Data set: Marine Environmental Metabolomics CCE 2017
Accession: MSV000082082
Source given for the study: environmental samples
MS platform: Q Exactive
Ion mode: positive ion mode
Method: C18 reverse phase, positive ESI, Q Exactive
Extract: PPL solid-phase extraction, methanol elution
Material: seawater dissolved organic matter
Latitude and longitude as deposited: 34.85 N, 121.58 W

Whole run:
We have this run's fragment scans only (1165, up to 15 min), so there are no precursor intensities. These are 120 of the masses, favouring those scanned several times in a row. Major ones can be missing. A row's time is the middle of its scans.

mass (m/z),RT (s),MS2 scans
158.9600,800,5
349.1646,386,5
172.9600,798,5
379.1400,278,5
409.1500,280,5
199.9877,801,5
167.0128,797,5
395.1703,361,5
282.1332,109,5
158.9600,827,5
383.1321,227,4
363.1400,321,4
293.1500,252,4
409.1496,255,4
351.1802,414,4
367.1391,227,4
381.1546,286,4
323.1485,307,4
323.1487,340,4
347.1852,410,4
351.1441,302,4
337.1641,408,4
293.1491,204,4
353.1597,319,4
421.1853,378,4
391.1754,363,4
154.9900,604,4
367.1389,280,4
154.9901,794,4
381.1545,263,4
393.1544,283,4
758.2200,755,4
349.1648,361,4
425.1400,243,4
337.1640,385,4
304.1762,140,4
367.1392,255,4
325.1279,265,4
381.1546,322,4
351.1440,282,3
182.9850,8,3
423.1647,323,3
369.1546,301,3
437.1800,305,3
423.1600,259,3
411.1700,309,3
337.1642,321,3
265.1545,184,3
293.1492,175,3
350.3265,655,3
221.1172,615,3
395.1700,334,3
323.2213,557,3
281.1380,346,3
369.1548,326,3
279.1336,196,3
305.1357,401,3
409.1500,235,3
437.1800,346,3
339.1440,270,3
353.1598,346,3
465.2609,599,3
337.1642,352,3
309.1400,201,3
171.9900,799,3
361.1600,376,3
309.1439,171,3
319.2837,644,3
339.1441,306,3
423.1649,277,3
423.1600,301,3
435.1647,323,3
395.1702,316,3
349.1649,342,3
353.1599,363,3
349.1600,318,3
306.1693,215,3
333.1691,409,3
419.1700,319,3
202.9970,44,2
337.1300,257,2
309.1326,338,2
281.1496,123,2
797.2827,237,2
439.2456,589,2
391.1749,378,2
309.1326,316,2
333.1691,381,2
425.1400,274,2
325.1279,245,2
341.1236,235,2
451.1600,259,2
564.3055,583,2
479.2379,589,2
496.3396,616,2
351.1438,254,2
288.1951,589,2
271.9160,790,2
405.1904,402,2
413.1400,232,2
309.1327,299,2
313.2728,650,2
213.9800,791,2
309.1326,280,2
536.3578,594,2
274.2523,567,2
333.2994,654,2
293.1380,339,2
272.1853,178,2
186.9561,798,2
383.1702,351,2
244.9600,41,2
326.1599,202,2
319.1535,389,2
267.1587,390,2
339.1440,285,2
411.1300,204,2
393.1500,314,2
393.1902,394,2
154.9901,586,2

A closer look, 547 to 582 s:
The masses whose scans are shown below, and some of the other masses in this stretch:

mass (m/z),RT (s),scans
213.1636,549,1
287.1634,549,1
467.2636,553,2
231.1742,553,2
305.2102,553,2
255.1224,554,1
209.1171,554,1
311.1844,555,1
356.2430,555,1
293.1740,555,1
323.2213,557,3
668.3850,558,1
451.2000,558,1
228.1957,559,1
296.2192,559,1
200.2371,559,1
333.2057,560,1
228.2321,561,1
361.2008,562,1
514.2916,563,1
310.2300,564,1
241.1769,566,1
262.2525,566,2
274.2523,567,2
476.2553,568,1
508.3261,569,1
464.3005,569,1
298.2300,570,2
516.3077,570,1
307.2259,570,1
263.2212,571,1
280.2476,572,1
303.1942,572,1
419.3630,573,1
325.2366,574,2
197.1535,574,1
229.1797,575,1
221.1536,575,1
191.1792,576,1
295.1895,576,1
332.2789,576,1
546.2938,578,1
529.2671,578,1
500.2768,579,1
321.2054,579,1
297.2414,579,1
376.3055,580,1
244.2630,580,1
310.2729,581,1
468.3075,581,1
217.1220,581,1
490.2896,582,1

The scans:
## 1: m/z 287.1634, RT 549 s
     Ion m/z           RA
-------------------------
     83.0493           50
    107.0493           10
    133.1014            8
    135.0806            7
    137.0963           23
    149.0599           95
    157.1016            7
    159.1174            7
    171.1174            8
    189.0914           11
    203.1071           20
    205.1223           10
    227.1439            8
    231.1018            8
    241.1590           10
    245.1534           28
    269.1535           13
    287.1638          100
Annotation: The ion is C18H23O3+.
Peak assignments: 287.1638 precursor | 269.1535 C18H21O2+ (H2O lost) | 245.1534 C16H21O2+ (C2H2O lost) | 241.1590 C17H21O+ (CH2O2 lost) | 231.1018 C14H15O3+ (C4H8 lost) | 227.1439 C16H19O+ (C2H4O2 lost) | 205.1223 C13H17O2+ (C5H6O lost) | 203.1071 C13H15O2+ (C5H8O lost) | 189.0914 C12H13O2+ (C6H10O lost) | 171.1174 C13H15+ | 159.1174 C12H15+ | 157.1016 C12H13+ | 149.0599 C9H9O2+ | 137.0963 C9H13O+ | 135.0806 C9H11O+ | 133.1014 C10H13+ | 107.0493 C7H7O+ | 83.0493 C5H7O+

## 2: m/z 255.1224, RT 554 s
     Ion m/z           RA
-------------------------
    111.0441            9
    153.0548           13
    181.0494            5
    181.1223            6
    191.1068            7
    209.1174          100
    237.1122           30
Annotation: The ion is C13H19O5+.
Peak assignments: 237.1122 C13H17O4+ (H2O lost) | 209.1174 C12H17O3+ (CH2O2 lost) | 191.1068 C12H15O2+ (CH2O2 + H2O lost) | 181.1223 C11H17O2+ (C2H2O3 lost) | 181.0494 C9H9O4+ (C4H10O lost) | 153.0548 C8H9O3+ | 111.0441 C6H7O2+

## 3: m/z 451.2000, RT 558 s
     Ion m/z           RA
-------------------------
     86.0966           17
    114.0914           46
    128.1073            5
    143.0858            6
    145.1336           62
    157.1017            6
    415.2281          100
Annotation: By mass alone: 157.1017 C12H13+, 145.1336 C7H17N2O+, 143.0858 C11H11+, 114.0914 C6H12NO+, 86.0966 C5H12N+. Possible markers: 86.0966 (leucine or isoleucine immonium). No formula scored well. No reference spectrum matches.

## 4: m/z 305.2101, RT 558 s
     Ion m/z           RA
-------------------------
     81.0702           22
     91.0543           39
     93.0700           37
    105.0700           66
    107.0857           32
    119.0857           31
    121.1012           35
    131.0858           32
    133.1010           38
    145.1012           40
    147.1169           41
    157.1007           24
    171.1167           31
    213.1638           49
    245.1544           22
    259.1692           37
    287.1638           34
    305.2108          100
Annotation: The ion is C19H29O3+.
Peak assignments: 305.2108 precursor | 259.1692 C17H23O2+ (C2H6O lost) | 245.1544 C16H21O2+ (C3H8O lost) | 213.1638 C16H21+ (C3H8O3 lost) | 171.1167 C13H15+ | 157.1007 C12H13+ | 147.1169 C11H15+ | 145.1012 C11H13+ | 133.1010 C10H13+ | 131.0858 C10H11+ | 121.1012 C9H13+ | 119.0857 C9H11+ | 107.0857 C8H11+ | 105.0700 C8H9+ | 93.0700 C7H9+ | 91.0543 C7H7+ | 81.0702 C6H9+

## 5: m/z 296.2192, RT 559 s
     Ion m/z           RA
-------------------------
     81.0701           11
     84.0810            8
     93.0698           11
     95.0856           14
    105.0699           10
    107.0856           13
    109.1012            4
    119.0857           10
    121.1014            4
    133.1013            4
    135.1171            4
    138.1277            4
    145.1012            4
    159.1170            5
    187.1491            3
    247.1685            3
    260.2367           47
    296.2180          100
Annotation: The ion is C15H31NNaO3+. This ion alone may not settle the call.
Peak assignments: 296.2180 precursor | 187.1491 C14H19+ | 159.1170 C12H15+ | 145.1012 C11H13+ | 138.1277 C9H16N+ | 135.1171 C10H15+ | 133.1013 C10H13+ | 121.1014 C9H13+ | 119.0857 C9H11+ | 109.1012 C8H13+ | 107.0856 C8H11+ | 105.0699 C8H9+ | 95.0856 C7H11+ | 93.0698 C7H9+ | 84.0810 C5H10N+ | 81.0701 C6H9+

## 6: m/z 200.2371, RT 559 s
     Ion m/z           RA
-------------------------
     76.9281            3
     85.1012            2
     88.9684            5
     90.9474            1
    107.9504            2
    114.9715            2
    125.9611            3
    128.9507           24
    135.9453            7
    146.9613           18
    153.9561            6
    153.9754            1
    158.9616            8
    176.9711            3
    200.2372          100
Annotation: Tentative composition C13H30N+. This spectrum alone may not be enough to confirm it.

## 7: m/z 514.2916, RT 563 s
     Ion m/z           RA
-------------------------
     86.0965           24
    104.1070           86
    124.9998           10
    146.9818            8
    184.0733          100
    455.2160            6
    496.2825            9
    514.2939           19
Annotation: Probably LPC 18:5, C26H44NO7P, as [M+H]+.
Peak assignments: 514.2939 precursor | 496.2825 C26H43NO6P+ (H2O lost) | 184.0733 C5H15NO4P+ | 124.9998 C2H6O4P+ | 104.1070 C5H14NO+ | 86.0965 C5H12N+

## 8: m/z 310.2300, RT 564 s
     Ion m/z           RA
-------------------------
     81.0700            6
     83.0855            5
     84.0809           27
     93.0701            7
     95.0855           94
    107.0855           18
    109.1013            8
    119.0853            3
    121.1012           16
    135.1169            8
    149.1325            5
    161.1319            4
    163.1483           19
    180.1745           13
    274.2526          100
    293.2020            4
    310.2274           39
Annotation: Mass differences fit HCl to 274.2526. By mass alone: 163.1483 C12H19+, 149.1325 C11H17+, 135.1169 C10H15+, 121.1012 C9H13+, 109.1013 C8H13+, 107.0855 C8H11+, 95.0855 C7H11+, 93.0701 C7H9+, 84.0809 C5H10N+, 81.0700 C6H9+. Possible markers: 84.0809 (lysine or pipecolate immonium). No formula scored well. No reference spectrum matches.

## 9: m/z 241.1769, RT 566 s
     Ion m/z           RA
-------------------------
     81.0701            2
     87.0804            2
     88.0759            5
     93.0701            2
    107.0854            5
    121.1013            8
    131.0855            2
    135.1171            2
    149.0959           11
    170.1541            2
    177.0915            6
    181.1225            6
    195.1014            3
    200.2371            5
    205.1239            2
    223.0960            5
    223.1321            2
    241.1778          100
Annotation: By mass alone: 170.1541 C10H20NO+, 87.0804 C5H11O+. No formula scored well. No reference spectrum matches.

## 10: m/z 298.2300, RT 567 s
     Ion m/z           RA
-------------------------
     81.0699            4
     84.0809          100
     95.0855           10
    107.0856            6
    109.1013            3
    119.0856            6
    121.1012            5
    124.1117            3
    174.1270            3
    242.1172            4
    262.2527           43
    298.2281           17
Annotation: Tentative composition C18H33ClN+.
Peak assignments: 298.2281 precursor | 262.2527 C18H32N+ (HCl lost) | 121.1012 C9H13+ | 119.0856 C9H11+ | 107.0856 C8H11+ | 95.0855 C7H11+ | 84.0809 C5H10N+
Possible structures for C18H32ClN [M+H]+ (probability): CC(CC12CC3(C)CC(C)(CC(C)(C3)C1Cl)C2)N(C)C 0.37 | other 0.63

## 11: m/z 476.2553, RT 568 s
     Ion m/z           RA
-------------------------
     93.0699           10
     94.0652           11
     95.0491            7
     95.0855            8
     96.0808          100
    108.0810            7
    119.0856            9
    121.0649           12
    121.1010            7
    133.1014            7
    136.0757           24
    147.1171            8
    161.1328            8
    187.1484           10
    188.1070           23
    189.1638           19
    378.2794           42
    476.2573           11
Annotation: Mass differences fit H3PO4 to 378.2794. By mass alone: 161.1328 C12H17+, 147.1171 C11H15+, 136.0757 C8H10NO+, 133.1014 C10H13+, 121.1010 C9H13+, 121.0649 C8H9O+, 119.0856 C9H11+, 108.0810 C7H10N+, 96.0808 C6H10N+, 95.0855 C7H11+, 95.0491 C6H7O+, 94.0652 C6H8N+, 93.0699 C7H9+. Possible markers: 136.0757 (tyrosine immonium). Ranked ion formulas (unconfirmed): C26H39NO5P+, score 0.30. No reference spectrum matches.

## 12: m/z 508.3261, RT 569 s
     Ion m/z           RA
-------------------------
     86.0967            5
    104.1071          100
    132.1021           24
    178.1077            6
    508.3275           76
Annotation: Likely CCC=CCC=CCC=CCC=CCC=CCC(=O)OCC(O)COC(OCC[N+](C)(C)C)C(=O)[O-] or a close isomer (C28H45NO7, [M+H]+).
Peak assignments: 508.3275 precursor | 178.1077 C7H16NO4+ | 132.1021 C6H14NO2+ | 104.1071 C5H14NO+ | 86.0967 C5H12N+

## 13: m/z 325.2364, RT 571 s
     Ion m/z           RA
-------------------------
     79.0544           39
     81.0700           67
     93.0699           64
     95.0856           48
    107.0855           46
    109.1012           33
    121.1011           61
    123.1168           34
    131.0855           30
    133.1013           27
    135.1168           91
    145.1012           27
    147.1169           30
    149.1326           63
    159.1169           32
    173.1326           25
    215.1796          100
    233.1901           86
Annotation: Probably MG 16:3, C19H32O4, as [M+H]+.
Peak assignments: 233.1901 C16H25O+ (C3H8O3 lost) | 215.1796 C16H23+ | 173.1326 C13H17+ | 159.1169 C12H15+ | 149.1326 C11H17+ | 147.1169 C11H15+ | 145.1012 C11H13+ | 135.1168 C10H15+ | 133.1013 C10H13+ | 131.0855 C10H11+ | 123.1168 C9H15+ | 121.1011 C9H13+ | 109.1012 C8H13+ | 107.0855 C8H11+ | 95.0856 C7H11+ | 93.0699 C7H9+ | 81.0700 C6H9+ | 79.0544 C6H7+

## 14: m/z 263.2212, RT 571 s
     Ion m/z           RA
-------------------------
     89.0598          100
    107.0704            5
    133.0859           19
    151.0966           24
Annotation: Likely 2-[2-(2-octoxyethoxy)ethoxy]ethanol, CCCCCCCCOCCOCCOCCO (C14H30O4, [M+H]+). Likely class: Organooxygen compounds.
Peak assignments: 151.0966 C6H15O4+ (*OCCOCCOCCO) | 107.0704 C4H11O3+ (*OCCOCCO)
Possible structures for C14H30O4 [M+H]+ (probability): 2-[2-(2-octoxyethoxy)ethoxy]ethanol, CCCCCCCCOCCOCCOCCO 0.77 | 2-[2-[2-(2-ethylhexoxy)ethoxy]ethoxy]ethanol, CCCCC(CC)COCCOCCOCCO 0.03 | other 0.20

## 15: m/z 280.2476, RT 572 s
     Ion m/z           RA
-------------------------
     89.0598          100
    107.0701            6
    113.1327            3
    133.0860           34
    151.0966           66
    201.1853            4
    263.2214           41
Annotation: Elutes with scan 14, and together they fit one molecule, C14H30O4, as [M+H]+ there and [M+NH4]+ here. That would make the ion C14H34NO4+.
Peak assignments: 263.2214 C14H31O4+ (NH3 lost) | 201.1853 C12H25O2+ | 151.0966 C6H15O4+ | 107.0701 C4H11O3+
Possible structures for C14H30O4 [M+NH4]+ (probability): 2-[2-(2-octoxyethoxy)ethoxy]ethanol, CCCCCCCCOCCOCCOCCO 0.43 | other 0.57

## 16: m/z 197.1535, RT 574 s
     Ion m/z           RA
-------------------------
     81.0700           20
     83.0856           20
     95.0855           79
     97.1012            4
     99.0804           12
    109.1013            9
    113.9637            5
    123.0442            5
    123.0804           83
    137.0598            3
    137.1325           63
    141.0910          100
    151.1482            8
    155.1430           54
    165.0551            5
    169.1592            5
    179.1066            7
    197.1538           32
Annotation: The ion is C12H21O2+.
Peak assignments: 197.1538 precursor | 169.1592 C11H21O+ (CO lost) | 155.1430 C10H19O+ (C2H2O lost) | 151.1482 C11H19+ (CH2O2 lost) | 141.0910 C8H13O2+ (C4H8 lost) | 137.1325 C10H17+ (C2H4O2 lost) | 123.0804 C8H11O+ (C4H10O lost) | 109.1013 C8H13+ (C4H8O2 lost) | 99.0804 C6H11O+ (C6H10O lost) | 97.1012 C7H13+ | 95.0855 C7H11+ | 83.0856 C6H11+ | 81.0700 C6H9+

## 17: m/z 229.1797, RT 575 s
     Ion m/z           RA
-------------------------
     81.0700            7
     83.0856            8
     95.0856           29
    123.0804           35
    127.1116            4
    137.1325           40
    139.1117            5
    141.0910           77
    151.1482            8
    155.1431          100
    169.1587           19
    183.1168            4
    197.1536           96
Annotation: C13H25O3+; most likely C13H24O3 as [M+H]+. No structure assigned.
Peak assignments: 197.1536 C12H21O2+ (CH4O lost) | 169.1587 C11H21O+ (C2H4O2 lost) | 155.1431 C10H19O+ (C3H6O2 lost) | 151.1482 C11H19+ (C2H6O3 lost) | 141.0910 C8H13O2+ (C5H12O lost) | 139.1117 C9H15O+ (C4H10O2 lost) | 137.1325 C10H17+ (C3H8O3 lost) | 127.1116 C8H15O+ | 123.0804 C8H11O+ | 95.0856 C7H11+ | 83.0856 C6H11+ | 81.0700 C6H9+

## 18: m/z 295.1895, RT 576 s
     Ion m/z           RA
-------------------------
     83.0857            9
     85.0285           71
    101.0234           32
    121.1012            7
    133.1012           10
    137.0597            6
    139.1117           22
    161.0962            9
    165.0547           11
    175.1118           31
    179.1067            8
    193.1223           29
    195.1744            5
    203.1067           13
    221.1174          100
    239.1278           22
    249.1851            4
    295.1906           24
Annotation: C17H27O4+; most likely C17H26O4 as [M+H]+. No structure assigned.
Peak assignments: 295.1906 precursor | 249.1851 C16H25O2+ (CH2O2 lost) | 239.1278 C13H19O4+ (C4H8 lost) | 221.1174 C13H17O3+ (C4H10O lost) | 195.1744 C13H23O+ | 193.1223 C12H17O2+ | 179.1067 C11H15O2+ | 175.1118 C12H15O+ | 165.0547 C9H9O3+ | 161.0962 C11H13O+ | 139.1117 C9H15O+ | 137.0597 C8H9O2+ | 133.1012 C10H13+ | 121.1012 C9H13+ | 101.0234 C4H5O3+ | 85.0285 C4H5O2+ | 83.0857 C6H11+

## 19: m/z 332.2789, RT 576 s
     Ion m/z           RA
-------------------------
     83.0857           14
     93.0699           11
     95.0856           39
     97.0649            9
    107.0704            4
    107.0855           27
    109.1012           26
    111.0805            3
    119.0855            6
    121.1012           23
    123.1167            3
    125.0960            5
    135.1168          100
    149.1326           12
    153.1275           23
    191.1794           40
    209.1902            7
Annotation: C18H38NO4+; most likely C18H34O4 as [M+NH4]+. No structure assigned.
Peak assignments: 153.1275 C10H17O+ | 149.1326 C11H17+ | 135.1168 C10H15+ | 125.0960 C8H13O+ | 121.1012 C9H13+ | 119.0855 C9H11+ | 109.1012 C8H13+ | 107.0855 C8H11+ | 97.0649 C6H9O+ | 95.0856 C7H11+ | 93.0699 C7H9+ | 83.0857 C6H11+
Possible structures for C18H34O4 [M+NH4]+ (probability): CC(C)CC(C)(C#CC(C)(CC(C)C)OCCO)OCCO 0.29 | other 0.71

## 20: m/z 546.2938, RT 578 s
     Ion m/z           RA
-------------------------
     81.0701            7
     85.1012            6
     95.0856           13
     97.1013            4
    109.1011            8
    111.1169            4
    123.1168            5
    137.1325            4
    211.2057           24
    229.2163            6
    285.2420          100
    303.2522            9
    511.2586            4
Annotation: A weak lead: SQMG 14:0, C23H44O11S, [M+NH4]+.
Peak assignments: 511.2586 C23H43O10S+ (H2O + NH3 lost) | 303.2522 C17H35O4+ | 285.2420 C17H33O3+ | 229.2163 C14H29O2+ | 211.2057 C14H27O+ | 123.1168 C9H15+ | 111.1169 C8H15+ | 109.1011 C8H13+ | 97.1013 C7H13+ | 95.0856 C7H11+ | 85.1012 C6H13+ | 81.0701 C6H9+

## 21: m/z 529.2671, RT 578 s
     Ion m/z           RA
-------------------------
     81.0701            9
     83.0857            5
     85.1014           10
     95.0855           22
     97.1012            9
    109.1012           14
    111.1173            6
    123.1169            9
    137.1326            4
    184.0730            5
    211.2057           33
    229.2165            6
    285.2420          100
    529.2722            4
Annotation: Comes out with scan 20, and together they fit one molecule, C23H44O11S, as [M+NH4]+ there and [M+H]+ here. Probably SQMG 14:0, C23H44O11S, as [M+H]+.
Peak assignments: 529.2722 precursor | 285.2420 C17H33O3+ | 229.2165 C14H29O2+ | 211.2057 C14H27O+ | 137.1326 C10H17+ | 123.1169 C9H15+ | 111.1173 C8H15+ | 109.1012 C8H13+ | 97.1012 C7H13+ | 95.0855 C7H11+ | 85.1014 C6H13+ | 83.0857 C6H11+ | 81.0701 C6H9+

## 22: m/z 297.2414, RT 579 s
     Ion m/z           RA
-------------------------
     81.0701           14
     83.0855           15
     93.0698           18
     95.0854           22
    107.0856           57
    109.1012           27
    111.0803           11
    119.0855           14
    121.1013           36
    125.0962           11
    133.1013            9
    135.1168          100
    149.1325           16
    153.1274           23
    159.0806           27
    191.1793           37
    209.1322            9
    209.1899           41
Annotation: Elutes with scan 19, and the two masses fit one molecule, C18H34O4, as [M+NH4]+ there and [M+H-H2O]+ here. That would make the ion C18H33O3+.
Peak assignments: 209.1899 C14H25O+ (C4H8O2 lost) | 191.1793 C14H23+ | 153.1274 C10H17O+ | 149.1325 C11H17+ | 135.1168 C10H15+ | 133.1013 C10H13+ | 125.0962 C8H13O+ | 121.1013 C9H13+ | 119.0855 C9H11+ | 111.0803 C7H11O+ | 109.1012 C8H13+ | 107.0856 C8H11+ | 95.0854 C7H11+ | 93.0698 C7H9+ | 83.0855 C6H11+ | 81.0701 C6H9+

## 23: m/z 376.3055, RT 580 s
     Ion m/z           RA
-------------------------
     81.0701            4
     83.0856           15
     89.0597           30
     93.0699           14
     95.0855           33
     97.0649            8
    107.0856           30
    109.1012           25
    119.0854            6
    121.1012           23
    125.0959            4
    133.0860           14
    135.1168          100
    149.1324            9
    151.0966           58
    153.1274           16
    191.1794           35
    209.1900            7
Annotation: C20H42NO5+; most likely C20H38O5 as [M+NH4]+. No structure assigned.
Peak assignments: 191.1794 C14H23+ | 153.1274 C10H17O+ | 151.0966 C6H15O4+ | 149.1324 C11H17+ | 135.1168 C10H15+ | 125.0959 C8H13O+ | 121.1012 C9H13+ | 119.0854 C9H11+ | 109.1012 C8H13+ | 107.0856 C8H11+ | 97.0649 C6H9O+ | 95.0855 C7H11+ | 93.0699 C7H9+ | 83.0856 C6H11+

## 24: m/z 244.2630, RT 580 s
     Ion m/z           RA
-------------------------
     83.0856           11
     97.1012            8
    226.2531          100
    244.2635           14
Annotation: A weak lead: SPB 15:0;O, C15H33NO, [M+H]+.
Peak assignments: 244.2635 precursor | 226.2531 C15H32N+ (H2O lost) | 97.1012 C7H13+ | 83.0856 C6H11+

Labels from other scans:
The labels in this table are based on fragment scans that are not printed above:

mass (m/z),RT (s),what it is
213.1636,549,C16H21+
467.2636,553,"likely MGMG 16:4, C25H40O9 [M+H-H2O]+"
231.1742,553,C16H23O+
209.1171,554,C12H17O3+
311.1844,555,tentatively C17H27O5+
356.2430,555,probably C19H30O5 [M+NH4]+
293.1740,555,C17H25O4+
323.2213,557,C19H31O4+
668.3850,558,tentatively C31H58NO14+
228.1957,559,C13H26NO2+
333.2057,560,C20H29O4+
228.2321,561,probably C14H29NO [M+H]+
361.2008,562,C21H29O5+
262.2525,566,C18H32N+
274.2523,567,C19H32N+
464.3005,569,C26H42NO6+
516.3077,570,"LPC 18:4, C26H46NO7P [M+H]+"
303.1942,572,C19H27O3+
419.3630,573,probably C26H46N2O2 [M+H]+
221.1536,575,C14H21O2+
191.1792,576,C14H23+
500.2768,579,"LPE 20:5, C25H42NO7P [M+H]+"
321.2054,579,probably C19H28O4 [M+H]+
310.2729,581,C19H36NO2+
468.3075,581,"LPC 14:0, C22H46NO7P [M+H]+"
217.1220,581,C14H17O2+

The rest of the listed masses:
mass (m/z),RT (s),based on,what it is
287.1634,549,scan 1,C18H23O3+
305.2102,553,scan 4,C19H29O3+
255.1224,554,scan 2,C13H19O5+
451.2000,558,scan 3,unknown
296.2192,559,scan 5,probably C15H31NNaO3+
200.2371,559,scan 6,tentatively C13H30N+
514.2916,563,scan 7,"likely LPC 18:5, C26H44NO7P [M+H]+"
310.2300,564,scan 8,unknown
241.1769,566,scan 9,unknown
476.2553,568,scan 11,unknown
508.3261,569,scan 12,"likely CCC=CCC=CCC=CCC=CCC=CCC(=O)OCC(O)COC(OCC[N+](C)(C)C)C(=O)[O-] or an isomer, C28H45NO7 [M+H]+"
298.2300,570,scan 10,tentatively C18H33ClN+
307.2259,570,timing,probably [M+H-H2O]+ of the molecule that gives 325.2366 (likely MG 16:3)
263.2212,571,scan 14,"likely 2-[2-(2-octoxyethoxy)ethoxy]ethanol, C14H30O4 [M+H]+, usually a lab contaminant"
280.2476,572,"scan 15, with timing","probably [M+NH4]+ of the molecule that gives 263.2212 (likely 2-[2-(2-octoxyethoxy)ethoxy]ethanol), usually a lab contaminant"
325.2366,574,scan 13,"likely MG 16:3, C19H32O4 [M+H]+"
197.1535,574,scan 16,C12H21O2+
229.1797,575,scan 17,probably C13H24O3 [M+H]+
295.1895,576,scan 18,probably C17H26O4 [M+H]+
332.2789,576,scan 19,probably C18H34O4 [M+NH4]+
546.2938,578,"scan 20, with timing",probably [M+NH4]+ of the molecule that gives 529.2671 (likely SQMG 14:0)
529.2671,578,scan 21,"likely SQMG 14:0, C23H44O11S [M+H]+"
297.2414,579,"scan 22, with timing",probably [M+H-H2O]+ of the molecule that gives 332.2789 (C18H34O4)
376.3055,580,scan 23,probably C20H38O5 [M+NH4]+
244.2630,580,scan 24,"tentatively SPB 15:0;O, C15H33NO [M+H]+"
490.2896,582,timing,probably [M+Na]+ of the molecule that gives 468.3075 (LPC 14:0)

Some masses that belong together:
- At 571 s, 2 masses probably come from one molecule, likely 2-[2-(2-octoxyethoxy)ethoxy]ethanol (C14H30O4), usually a lab contaminant: 263.2212 [M+H]+ and 280.2476 [M+NH4]+.
- At 574 s, 2 masses probably come from one molecule, likely MG 16:3 (C19H32O4): 325.2366 [M+H]+ and 307.2259 [M+H-H2O]+.
- At 576 s, 2 masses probably come from one molecule, C18H34O4: 332.2789 [M+NH4]+ and 297.2414 [M+H-H2O]+.
- At 578 s, 2 masses probably come from one molecule, likely SQMG 14:0 (C23H44O11S): 529.2671 [M+H]+ and 546.2938 [M+NH4]+.
- At 581 s, 2 masses probably come from one molecule, LPC 14:0 (C22H46NO7P): 468.3075 [M+H]+ and 490.2896 [M+Na]+.